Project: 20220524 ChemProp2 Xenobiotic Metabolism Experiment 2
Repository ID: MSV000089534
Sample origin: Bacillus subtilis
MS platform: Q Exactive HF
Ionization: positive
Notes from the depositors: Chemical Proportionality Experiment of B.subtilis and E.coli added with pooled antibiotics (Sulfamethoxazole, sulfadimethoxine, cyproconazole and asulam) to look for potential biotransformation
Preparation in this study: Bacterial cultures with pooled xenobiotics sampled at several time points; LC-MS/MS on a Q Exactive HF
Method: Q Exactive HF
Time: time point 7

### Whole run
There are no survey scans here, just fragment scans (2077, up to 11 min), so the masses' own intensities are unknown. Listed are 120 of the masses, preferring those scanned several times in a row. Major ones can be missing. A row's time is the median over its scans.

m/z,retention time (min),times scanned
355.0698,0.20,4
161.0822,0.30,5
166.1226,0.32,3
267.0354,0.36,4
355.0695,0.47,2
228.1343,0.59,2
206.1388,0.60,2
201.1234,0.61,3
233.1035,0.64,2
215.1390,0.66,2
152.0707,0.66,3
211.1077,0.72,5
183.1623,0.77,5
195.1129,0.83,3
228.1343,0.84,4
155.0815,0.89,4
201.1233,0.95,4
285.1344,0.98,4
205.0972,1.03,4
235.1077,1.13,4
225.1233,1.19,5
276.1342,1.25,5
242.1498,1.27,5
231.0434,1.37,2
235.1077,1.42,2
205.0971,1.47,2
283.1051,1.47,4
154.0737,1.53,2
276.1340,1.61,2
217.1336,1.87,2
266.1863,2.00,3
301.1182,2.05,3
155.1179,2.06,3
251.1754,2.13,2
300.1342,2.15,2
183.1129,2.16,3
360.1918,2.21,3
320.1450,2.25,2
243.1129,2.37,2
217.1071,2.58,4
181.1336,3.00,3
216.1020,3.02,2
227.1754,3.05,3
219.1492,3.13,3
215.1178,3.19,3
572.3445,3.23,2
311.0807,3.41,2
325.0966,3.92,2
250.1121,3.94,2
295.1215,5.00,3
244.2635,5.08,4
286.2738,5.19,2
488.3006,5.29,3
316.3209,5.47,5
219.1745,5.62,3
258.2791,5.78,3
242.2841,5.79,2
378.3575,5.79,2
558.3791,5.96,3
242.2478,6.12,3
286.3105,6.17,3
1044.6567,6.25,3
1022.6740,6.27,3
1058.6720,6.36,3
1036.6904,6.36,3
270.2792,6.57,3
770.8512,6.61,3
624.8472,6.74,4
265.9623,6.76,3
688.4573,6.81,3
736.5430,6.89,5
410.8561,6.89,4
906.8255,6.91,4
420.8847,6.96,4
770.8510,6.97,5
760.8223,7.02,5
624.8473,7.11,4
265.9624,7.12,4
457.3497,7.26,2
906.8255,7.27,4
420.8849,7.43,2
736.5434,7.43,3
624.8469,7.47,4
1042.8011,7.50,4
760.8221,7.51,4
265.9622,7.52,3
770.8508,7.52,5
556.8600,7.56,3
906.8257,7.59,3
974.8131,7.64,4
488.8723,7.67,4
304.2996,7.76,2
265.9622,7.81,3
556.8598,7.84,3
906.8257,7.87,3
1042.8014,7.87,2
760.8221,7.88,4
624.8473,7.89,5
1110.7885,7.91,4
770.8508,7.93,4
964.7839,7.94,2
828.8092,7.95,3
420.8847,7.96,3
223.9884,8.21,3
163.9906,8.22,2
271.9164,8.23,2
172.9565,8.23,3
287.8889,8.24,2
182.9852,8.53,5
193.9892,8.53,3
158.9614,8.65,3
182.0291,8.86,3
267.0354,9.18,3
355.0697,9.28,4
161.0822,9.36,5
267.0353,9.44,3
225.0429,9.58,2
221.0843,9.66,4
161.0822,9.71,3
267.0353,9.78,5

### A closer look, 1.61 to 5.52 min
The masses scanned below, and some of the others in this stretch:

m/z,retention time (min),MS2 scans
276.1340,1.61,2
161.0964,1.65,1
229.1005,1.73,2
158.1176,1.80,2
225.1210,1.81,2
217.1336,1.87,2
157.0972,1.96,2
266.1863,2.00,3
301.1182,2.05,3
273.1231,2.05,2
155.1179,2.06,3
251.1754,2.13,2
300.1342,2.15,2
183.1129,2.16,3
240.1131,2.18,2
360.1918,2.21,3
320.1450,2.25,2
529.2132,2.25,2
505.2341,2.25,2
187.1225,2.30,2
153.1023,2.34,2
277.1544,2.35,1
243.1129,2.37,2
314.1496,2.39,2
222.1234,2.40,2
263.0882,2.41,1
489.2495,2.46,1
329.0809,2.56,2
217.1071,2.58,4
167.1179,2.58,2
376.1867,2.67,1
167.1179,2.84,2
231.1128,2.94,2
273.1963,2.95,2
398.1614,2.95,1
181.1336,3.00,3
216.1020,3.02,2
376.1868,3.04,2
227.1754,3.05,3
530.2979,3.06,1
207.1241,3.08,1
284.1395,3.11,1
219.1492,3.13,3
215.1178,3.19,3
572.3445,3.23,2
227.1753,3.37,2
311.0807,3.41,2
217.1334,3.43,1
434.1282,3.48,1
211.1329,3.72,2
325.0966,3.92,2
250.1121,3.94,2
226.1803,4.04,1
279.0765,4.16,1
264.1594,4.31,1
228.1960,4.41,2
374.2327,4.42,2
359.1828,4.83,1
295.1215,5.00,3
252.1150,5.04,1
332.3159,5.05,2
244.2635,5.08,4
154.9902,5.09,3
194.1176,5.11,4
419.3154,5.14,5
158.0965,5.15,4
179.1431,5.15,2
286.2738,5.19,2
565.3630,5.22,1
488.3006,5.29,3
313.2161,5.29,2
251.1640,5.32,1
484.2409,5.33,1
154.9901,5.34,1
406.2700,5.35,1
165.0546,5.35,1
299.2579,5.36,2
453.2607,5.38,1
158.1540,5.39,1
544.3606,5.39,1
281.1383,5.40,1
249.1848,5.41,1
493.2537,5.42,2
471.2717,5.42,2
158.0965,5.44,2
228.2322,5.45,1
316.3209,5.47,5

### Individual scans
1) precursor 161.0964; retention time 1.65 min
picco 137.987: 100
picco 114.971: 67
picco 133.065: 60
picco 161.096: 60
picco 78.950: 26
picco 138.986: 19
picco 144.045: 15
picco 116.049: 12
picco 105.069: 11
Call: Precursor loses C2H4 to 133.065. Ion formula probably C11H13O+. This spectrum alone may not be enough to confirm it.

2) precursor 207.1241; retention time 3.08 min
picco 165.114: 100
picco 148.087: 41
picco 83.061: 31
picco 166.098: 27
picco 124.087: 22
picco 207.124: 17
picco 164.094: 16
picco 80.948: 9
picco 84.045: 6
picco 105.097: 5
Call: Precursor loses C2H2O to 165.114. Fragment formulas: 165.114 C8H13N4+, 148.087 C8H10N3+, 83.061 C4H7N2+. Ion C10H15N4O+, likely [M+H]+ of C10H14N4O; structure open. Confidence 0.81.

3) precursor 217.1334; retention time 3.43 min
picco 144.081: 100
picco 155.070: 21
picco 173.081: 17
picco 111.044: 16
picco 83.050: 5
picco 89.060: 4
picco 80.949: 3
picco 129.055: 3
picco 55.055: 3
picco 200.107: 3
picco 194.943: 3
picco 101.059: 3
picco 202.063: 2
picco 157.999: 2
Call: Ion formula probably C13H17N2O+. This ion alone may not settle the call. Confidence 0.85.

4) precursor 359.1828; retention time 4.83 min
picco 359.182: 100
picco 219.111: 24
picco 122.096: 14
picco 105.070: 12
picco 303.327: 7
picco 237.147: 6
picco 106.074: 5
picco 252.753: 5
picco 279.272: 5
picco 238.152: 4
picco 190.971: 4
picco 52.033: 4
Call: Low-mass fragments fit 122.096 C8H12N+, 105.070 C8H9+.

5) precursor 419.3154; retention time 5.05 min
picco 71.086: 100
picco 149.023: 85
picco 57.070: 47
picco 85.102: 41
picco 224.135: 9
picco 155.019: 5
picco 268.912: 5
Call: Ion C26H43O4+, likely [M+H]+ of C26H42O4; structure open. Confidence 0.98. Class: Benzene and substituted derivatives.

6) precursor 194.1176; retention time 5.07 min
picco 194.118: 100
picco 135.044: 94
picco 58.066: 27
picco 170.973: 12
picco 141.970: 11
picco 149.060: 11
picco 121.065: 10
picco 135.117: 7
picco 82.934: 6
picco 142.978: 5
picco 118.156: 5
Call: Precursor loses C2H7N to 149.060, C3H9N to 135.044. Tentatively (4-carboxyphenyl)methyl-trimethylazanium, C[N+](C)(C)Cc1ccc(C(=O)O)cc1 (C11H16NO2, [M]+). Confidence 0.54.
Structure candidates for C11H16NO2 [M]+, most likely first: (4-carboxyphenyl)methyl-trimethylazanium, C[N+](C)(C)Cc1ccc(C(=O)O)cc1 0.54 | (3-carboxyphenyl)methyl-trimethylazanium, C[N+](C)(C)Cc1cccc(C(=O)O)c1 0.06 | not listed 0.40

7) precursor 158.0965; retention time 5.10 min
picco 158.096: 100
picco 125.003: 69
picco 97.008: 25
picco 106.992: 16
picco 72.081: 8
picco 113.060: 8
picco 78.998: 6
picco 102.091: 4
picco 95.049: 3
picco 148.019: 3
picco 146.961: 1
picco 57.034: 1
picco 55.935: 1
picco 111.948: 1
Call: Ion formula probably C11H12N+. Possibly formed in the source.

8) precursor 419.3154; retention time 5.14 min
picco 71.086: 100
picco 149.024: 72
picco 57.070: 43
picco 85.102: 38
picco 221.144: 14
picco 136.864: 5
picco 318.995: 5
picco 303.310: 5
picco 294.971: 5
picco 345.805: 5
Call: Ion C26H43O4+, likely [M+H]+ of C26H42O4; structure open. Confidence 0.96. Class: Benzene and substituted derivatives.

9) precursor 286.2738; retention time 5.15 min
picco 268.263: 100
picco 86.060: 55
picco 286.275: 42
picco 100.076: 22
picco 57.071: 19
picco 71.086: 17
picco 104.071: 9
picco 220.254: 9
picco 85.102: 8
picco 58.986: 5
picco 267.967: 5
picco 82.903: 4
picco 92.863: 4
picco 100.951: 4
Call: Precursor loses H2O to 268.263. Assigned ions: 268.263 C17H34NO+, 100.076 C5H10NO+, 86.060 C4H8NO+, 57.071 C4H9+. Ion C17H36NO2+, likely [M+H]+ of C17H35NO2; structure open. Confidence 0.87.

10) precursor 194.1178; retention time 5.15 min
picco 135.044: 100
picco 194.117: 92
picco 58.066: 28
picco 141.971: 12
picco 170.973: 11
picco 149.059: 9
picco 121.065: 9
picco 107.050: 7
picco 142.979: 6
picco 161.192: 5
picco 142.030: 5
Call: Precursor loses C3H9N to 135.044. Assigned product ions: 149.059 C9H9O2+, 135.044 C8H7O2+, 58.066 C3H8N+. Tentatively (4-carboxyphenyl)methyl-trimethylazanium, C[N+](C)(C)Cc1ccc(C(=O)O)cc1 (C11H16NO2, [M]+). Confidence 0.55.
Structure candidates for C11H16NO2 [M]+, most likely first: (4-carboxyphenyl)methyl-trimethylazanium, C[N+](C)(C)Cc1ccc(C(=O)O)cc1 0.55 | (3-carboxyphenyl)methyl-trimethylazanium, C[N+](C)(C)Cc1cccc(C(=O)O)c1 0.06 | not listed 0.39

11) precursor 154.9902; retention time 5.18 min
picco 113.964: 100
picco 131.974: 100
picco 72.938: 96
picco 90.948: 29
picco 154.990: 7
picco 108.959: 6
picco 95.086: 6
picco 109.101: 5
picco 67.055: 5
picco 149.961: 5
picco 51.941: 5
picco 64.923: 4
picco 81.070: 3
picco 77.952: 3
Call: Reads as inorganic or metal-containing ion. Confidence 0.80.

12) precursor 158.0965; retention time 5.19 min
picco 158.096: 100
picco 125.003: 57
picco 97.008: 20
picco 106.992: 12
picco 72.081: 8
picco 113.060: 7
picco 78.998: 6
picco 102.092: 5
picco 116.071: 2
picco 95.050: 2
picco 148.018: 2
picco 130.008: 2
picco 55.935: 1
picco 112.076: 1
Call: Not annotated.

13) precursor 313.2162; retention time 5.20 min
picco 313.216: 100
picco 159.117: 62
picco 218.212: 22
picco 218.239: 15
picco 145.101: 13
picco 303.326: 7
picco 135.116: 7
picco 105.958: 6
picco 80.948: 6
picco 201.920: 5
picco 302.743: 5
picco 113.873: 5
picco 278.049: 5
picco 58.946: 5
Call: Ion formula C21H29O2+; adduct and structure open. This scan alone may not settle the call. Confidence 0.98.

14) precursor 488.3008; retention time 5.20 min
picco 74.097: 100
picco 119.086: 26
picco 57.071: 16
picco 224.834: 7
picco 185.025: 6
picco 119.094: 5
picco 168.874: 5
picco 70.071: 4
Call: Ion formula probably C28H42NO6+. This scan alone may not settle the call. Confidence 0.72.

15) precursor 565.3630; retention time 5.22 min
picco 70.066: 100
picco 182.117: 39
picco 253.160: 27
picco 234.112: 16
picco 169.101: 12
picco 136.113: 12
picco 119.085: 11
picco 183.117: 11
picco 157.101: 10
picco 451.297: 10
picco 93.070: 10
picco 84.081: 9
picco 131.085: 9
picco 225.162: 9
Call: Low-mass fragments fit 169.101 C13H13+, 157.101 C12H13+, 136.113 C9H14N+, 119.085 C9H11+, 70.066 C4H8N+. Often a marker: 70.066 (proline immonium); isomers are possible.

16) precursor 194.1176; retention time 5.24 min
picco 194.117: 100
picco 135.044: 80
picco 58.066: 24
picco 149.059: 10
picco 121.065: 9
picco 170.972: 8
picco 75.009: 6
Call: Precursor loses C2H7N to 149.059, C3H9N to 135.044. Tentatively (4-carboxyphenyl)methyl-trimethylazanium, C[N+](C)(C)Cc1ccc(C(=O)O)cc1 (C11H16NO2, [M]+). Confidence 0.55.
Structure candidates for C11H16NO2 [M]+, most likely first: (4-carboxyphenyl)methyl-trimethylazanium, C[N+](C)(C)Cc1ccc(C(=O)O)cc1 0.55 | (3-carboxyphenyl)methyl-trimethylazanium, C[N+](C)(C)Cc1cccc(C(=O)O)c1 0.06 | not listed 0.39

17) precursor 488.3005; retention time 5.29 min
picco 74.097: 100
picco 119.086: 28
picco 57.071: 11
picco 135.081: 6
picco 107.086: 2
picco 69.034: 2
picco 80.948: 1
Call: Ion formula probably C28H42NO6+. This scan alone may not settle the call. Confidence 0.72.

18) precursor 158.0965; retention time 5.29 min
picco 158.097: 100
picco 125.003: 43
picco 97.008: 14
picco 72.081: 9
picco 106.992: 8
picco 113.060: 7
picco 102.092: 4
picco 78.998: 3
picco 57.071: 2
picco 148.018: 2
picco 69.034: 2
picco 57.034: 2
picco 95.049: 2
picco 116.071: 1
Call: Ion formula probably C11H12N+. Possibly formed in the source.

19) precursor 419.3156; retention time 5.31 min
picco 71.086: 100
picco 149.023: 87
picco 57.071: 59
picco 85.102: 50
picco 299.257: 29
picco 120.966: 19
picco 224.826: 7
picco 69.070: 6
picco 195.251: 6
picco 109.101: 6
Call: Ion C26H43O4+, likely [M+H]+ of C26H42O4; structure open. Confidence 0.95.

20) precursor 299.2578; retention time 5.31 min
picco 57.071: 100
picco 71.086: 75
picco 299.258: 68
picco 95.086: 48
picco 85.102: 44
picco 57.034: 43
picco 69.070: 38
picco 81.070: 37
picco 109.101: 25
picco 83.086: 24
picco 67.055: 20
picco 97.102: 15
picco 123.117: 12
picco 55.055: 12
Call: Tentatively the lipid MG 15:0 (C18H36O4, [M+H-H2O]+). Confidence 0.52.

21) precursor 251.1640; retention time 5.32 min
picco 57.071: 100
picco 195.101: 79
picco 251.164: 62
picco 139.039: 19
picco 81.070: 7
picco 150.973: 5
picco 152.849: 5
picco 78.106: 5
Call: Precursor loses C4H8 to 195.101. [M+H]+ of C15H22O3, probably 3,5-Di-Tert-Butyl-4-Hydroxybenzoic Acid, CC(C)(C)c1cc(C(=O)O)cc(C(C)(C)C)c1O. Confidence 0.70.
Structure candidates for C15H22O3 [M+H]+, most likely first: 3,5-Di-Tert-Butyl-4-Hydroxybenzoic Acid, CC(C)(C)c1cc(C(=O)O)cc(C(C)(C)C)c1O 0.70 | not listed 0.30

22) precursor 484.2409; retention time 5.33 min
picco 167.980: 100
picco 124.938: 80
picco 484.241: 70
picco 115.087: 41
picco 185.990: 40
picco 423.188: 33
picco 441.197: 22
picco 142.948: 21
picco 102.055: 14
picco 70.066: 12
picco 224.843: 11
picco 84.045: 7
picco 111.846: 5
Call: Low-mass fragments fit 115.087 C5H11N2O+, 102.055 C4H8NO2+, 84.045 C4H6NO+, 70.066 C4H8N+.

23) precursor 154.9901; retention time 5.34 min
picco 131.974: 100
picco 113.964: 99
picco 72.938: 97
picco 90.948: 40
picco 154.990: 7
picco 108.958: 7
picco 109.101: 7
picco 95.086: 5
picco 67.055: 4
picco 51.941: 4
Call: Reads as inorganic or metal-containing ion. Confidence 0.80.

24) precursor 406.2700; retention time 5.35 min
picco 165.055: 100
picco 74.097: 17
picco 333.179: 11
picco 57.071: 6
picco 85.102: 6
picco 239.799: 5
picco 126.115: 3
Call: Assigned ions: 165.055 C9H9O3+, 74.097 C4H12N+. Ion formula probably C22H36N3O4+. Confidence 0.64.

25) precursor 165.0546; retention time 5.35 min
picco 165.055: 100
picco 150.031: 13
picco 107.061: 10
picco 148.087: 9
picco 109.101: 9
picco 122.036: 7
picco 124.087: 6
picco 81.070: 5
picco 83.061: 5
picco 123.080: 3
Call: Ion formula C9H9O3+; adduct and structure open. Possibly formed in the source.

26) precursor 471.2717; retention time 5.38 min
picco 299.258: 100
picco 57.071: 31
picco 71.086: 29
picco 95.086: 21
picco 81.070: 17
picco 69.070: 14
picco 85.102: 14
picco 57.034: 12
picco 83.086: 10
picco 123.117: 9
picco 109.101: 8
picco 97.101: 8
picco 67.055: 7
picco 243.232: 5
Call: Assigned product ions: 299.258 C18H35O3+, 95.086 C7H11+, 81.070 C6H9+, 71.086 C5H11+, 69.070 C5H9+, 57.071 C4H9+. Probably LPG 15:0, C21H43O9P, as [M+H]+. Confidence 0.88.

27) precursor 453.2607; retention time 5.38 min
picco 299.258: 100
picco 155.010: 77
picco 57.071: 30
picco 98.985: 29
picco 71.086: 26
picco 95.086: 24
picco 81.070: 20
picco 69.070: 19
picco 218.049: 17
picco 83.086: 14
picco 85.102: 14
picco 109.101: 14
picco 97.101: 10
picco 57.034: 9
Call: Comes out with scan 26, and together they fit one molecule, C21H43O9P, as [M+H]+ there and [M+H-H2O]+ here. That would make the ion C21H42O8P+.

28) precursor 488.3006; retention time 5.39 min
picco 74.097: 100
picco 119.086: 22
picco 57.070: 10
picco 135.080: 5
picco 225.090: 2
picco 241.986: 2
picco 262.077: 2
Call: Ion formula probably C28H42NO6+. This scan alone may not settle the call. Confidence 0.72.

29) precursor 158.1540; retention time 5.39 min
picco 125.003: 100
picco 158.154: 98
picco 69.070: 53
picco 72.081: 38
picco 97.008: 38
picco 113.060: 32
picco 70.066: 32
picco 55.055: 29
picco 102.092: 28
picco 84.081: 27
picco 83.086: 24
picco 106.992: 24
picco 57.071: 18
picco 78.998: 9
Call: Precursor loses C4H8 to 102.092. Ion C9H20NO+, likely [M+H]+ of C9H19NO; structure open. Confidence 0.80.
Structure candidates for C9H19NO [M+H]+, most likely first: 1-Hydroxy-2,2,6,6-tetramethylpiperidine, CC1(C)CCCC(C)(C)N1O 0.35 | 1-nitrosononane, CCCCCCCCCN=O (in silico) 0.05 | 7-methyl-1-nitrosooctane, CC(C)CCCCCCN=O 0.04 | not listed 0.56

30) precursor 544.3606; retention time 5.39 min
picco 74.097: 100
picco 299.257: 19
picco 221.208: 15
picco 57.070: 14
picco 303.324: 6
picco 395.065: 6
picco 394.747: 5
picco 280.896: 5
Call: Low-mass fragments fit 74.097 C4H12N+, 57.070 C4H9+.

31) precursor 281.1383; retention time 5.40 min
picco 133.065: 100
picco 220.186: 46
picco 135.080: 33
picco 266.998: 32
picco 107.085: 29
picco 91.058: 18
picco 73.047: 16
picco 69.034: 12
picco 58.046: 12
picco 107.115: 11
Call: Precursor loses C6H10O4 to 135.080. Ion C15H21O5+, likely [M+H]+ of C15H20O5; structure open. Confidence 0.83.

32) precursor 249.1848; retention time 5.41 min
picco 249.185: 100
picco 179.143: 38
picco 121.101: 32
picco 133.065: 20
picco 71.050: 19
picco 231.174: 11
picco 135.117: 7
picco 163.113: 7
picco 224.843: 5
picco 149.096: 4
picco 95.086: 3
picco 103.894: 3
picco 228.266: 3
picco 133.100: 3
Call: Precursor loses H2O to 231.174. Ion C16H25O2+, likely [M+H]+ of C16H24O2; structure open. Confidence 0.85.

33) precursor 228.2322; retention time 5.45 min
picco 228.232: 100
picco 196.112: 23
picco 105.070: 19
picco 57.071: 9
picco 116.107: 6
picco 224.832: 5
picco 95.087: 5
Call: Ion formula probably C14H30NO+.

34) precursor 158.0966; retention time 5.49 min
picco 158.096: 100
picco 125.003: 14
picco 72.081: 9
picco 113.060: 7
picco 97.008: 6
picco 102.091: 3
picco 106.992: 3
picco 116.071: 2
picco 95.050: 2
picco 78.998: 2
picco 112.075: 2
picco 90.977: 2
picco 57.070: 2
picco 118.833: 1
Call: Ion formula probably C11H12N+. Possibly formed in the source.

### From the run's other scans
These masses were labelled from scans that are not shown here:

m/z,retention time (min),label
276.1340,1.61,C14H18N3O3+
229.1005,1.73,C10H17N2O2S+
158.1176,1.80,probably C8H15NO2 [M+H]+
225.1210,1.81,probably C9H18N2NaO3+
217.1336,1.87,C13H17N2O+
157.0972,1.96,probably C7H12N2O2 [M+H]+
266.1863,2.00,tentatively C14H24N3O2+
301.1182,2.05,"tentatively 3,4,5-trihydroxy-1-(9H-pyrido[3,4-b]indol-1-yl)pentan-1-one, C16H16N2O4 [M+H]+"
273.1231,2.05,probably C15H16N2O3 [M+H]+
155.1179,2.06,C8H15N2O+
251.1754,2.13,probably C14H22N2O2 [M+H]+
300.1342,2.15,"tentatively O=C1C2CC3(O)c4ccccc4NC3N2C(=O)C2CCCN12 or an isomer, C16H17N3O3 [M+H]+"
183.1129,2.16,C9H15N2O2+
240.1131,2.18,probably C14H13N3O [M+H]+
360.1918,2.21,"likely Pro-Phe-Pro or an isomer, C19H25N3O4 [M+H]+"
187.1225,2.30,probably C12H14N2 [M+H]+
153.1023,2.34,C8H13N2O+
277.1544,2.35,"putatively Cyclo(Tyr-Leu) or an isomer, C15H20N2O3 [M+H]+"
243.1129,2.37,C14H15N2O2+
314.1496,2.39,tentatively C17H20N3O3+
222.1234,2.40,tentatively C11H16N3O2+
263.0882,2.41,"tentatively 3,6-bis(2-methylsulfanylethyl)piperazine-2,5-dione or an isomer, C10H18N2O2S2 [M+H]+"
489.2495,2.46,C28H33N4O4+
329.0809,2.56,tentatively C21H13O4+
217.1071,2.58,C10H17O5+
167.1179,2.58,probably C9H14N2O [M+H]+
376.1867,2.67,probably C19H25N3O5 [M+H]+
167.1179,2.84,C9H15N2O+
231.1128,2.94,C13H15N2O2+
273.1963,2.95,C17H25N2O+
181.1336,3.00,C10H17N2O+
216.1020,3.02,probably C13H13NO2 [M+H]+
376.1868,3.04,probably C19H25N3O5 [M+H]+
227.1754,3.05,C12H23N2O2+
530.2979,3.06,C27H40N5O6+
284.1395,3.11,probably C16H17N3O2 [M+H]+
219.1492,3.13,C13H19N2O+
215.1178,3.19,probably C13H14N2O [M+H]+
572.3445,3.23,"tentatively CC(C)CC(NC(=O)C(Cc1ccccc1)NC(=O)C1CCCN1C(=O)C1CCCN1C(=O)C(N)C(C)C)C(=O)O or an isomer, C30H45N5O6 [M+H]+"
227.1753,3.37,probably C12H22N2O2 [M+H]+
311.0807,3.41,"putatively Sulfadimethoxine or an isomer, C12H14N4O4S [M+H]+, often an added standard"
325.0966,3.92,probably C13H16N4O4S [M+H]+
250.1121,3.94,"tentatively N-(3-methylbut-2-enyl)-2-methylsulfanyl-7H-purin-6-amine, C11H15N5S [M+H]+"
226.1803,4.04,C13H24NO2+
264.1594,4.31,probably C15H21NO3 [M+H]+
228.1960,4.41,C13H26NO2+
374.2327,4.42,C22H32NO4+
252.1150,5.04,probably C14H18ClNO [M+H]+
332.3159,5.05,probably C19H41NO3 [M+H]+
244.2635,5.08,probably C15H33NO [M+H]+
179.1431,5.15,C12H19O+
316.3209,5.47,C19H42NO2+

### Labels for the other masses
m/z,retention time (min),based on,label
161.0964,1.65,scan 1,tentatively C11H13O+
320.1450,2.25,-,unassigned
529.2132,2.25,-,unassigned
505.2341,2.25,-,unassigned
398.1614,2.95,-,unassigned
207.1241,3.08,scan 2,probably C10H14N4O [M+H]+
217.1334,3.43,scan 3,tentatively C13H17N2O+
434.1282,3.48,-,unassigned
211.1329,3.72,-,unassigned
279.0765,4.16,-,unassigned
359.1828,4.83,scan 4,unassigned
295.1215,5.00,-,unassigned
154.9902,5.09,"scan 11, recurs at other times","probably an inorganic or metal-containing ion (perhaps background, or a peak's tail)"
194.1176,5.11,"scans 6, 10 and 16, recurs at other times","tentatively (4-carboxyphenyl)methyl-trimethylazanium, C11H16NO2 [M]+, usually a lab contaminant (perhaps background, or a peak's tail)"
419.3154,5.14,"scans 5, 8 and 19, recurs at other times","probably C26H42O4 [M+H]+ (perhaps background, or a peak's tail)"
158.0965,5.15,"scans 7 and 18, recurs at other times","tentatively C11H12N+ (perhaps background, or a peak's tail)"
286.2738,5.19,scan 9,probably C17H35NO2 [M+H]+
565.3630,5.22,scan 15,unassigned
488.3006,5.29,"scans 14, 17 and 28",tentatively C28H42NO6+
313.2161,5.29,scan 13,probably C21H29O2+
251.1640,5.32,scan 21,"likely 3,5-Di-Tert-Butyl-4-Hydroxybenzoic Acid, C15H22O3 [M+H]+, usually a lab contaminant"
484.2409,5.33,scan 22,unassigned
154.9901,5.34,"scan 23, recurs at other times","probably an inorganic or metal-containing ion (perhaps background, or a peak's tail)"
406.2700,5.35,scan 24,tentatively C22H36N3O4+
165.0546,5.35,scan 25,probably C9H9O3+
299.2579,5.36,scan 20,"tentatively MG 15:0, C18H36O4 [M+H-H2O]+"
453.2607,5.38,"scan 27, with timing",probably [M+H-H2O]+ of the molecule that gives 471.2717 (likely LPG 15:0)
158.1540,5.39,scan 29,probably C9H19NO [M+H]+
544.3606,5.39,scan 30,unassigned
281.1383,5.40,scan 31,probably C15H20O5 [M+H]+
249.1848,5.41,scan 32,probably C16H24O2 [M+H]+
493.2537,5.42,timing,probably [M+Na]+ of the molecule that gives 471.2717 (likely LPG 15:0)
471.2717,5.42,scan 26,"likely LPG 15:0, C21H43O9P [M+H]+"
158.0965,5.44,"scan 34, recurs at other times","tentatively C11H12N+ (perhaps background, or a peak's tail)"
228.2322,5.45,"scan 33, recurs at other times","tentatively C14H30NO+ (perhaps background, or a peak's tail)"

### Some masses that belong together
- At 5.42 min, 3 masses probably come from one molecule, likely LPG 15:0 (C21H43O9P): 471.2717 [M+H]+, 493.2537 [M+Na]+ and 453.2607 [M+H-H2O]+.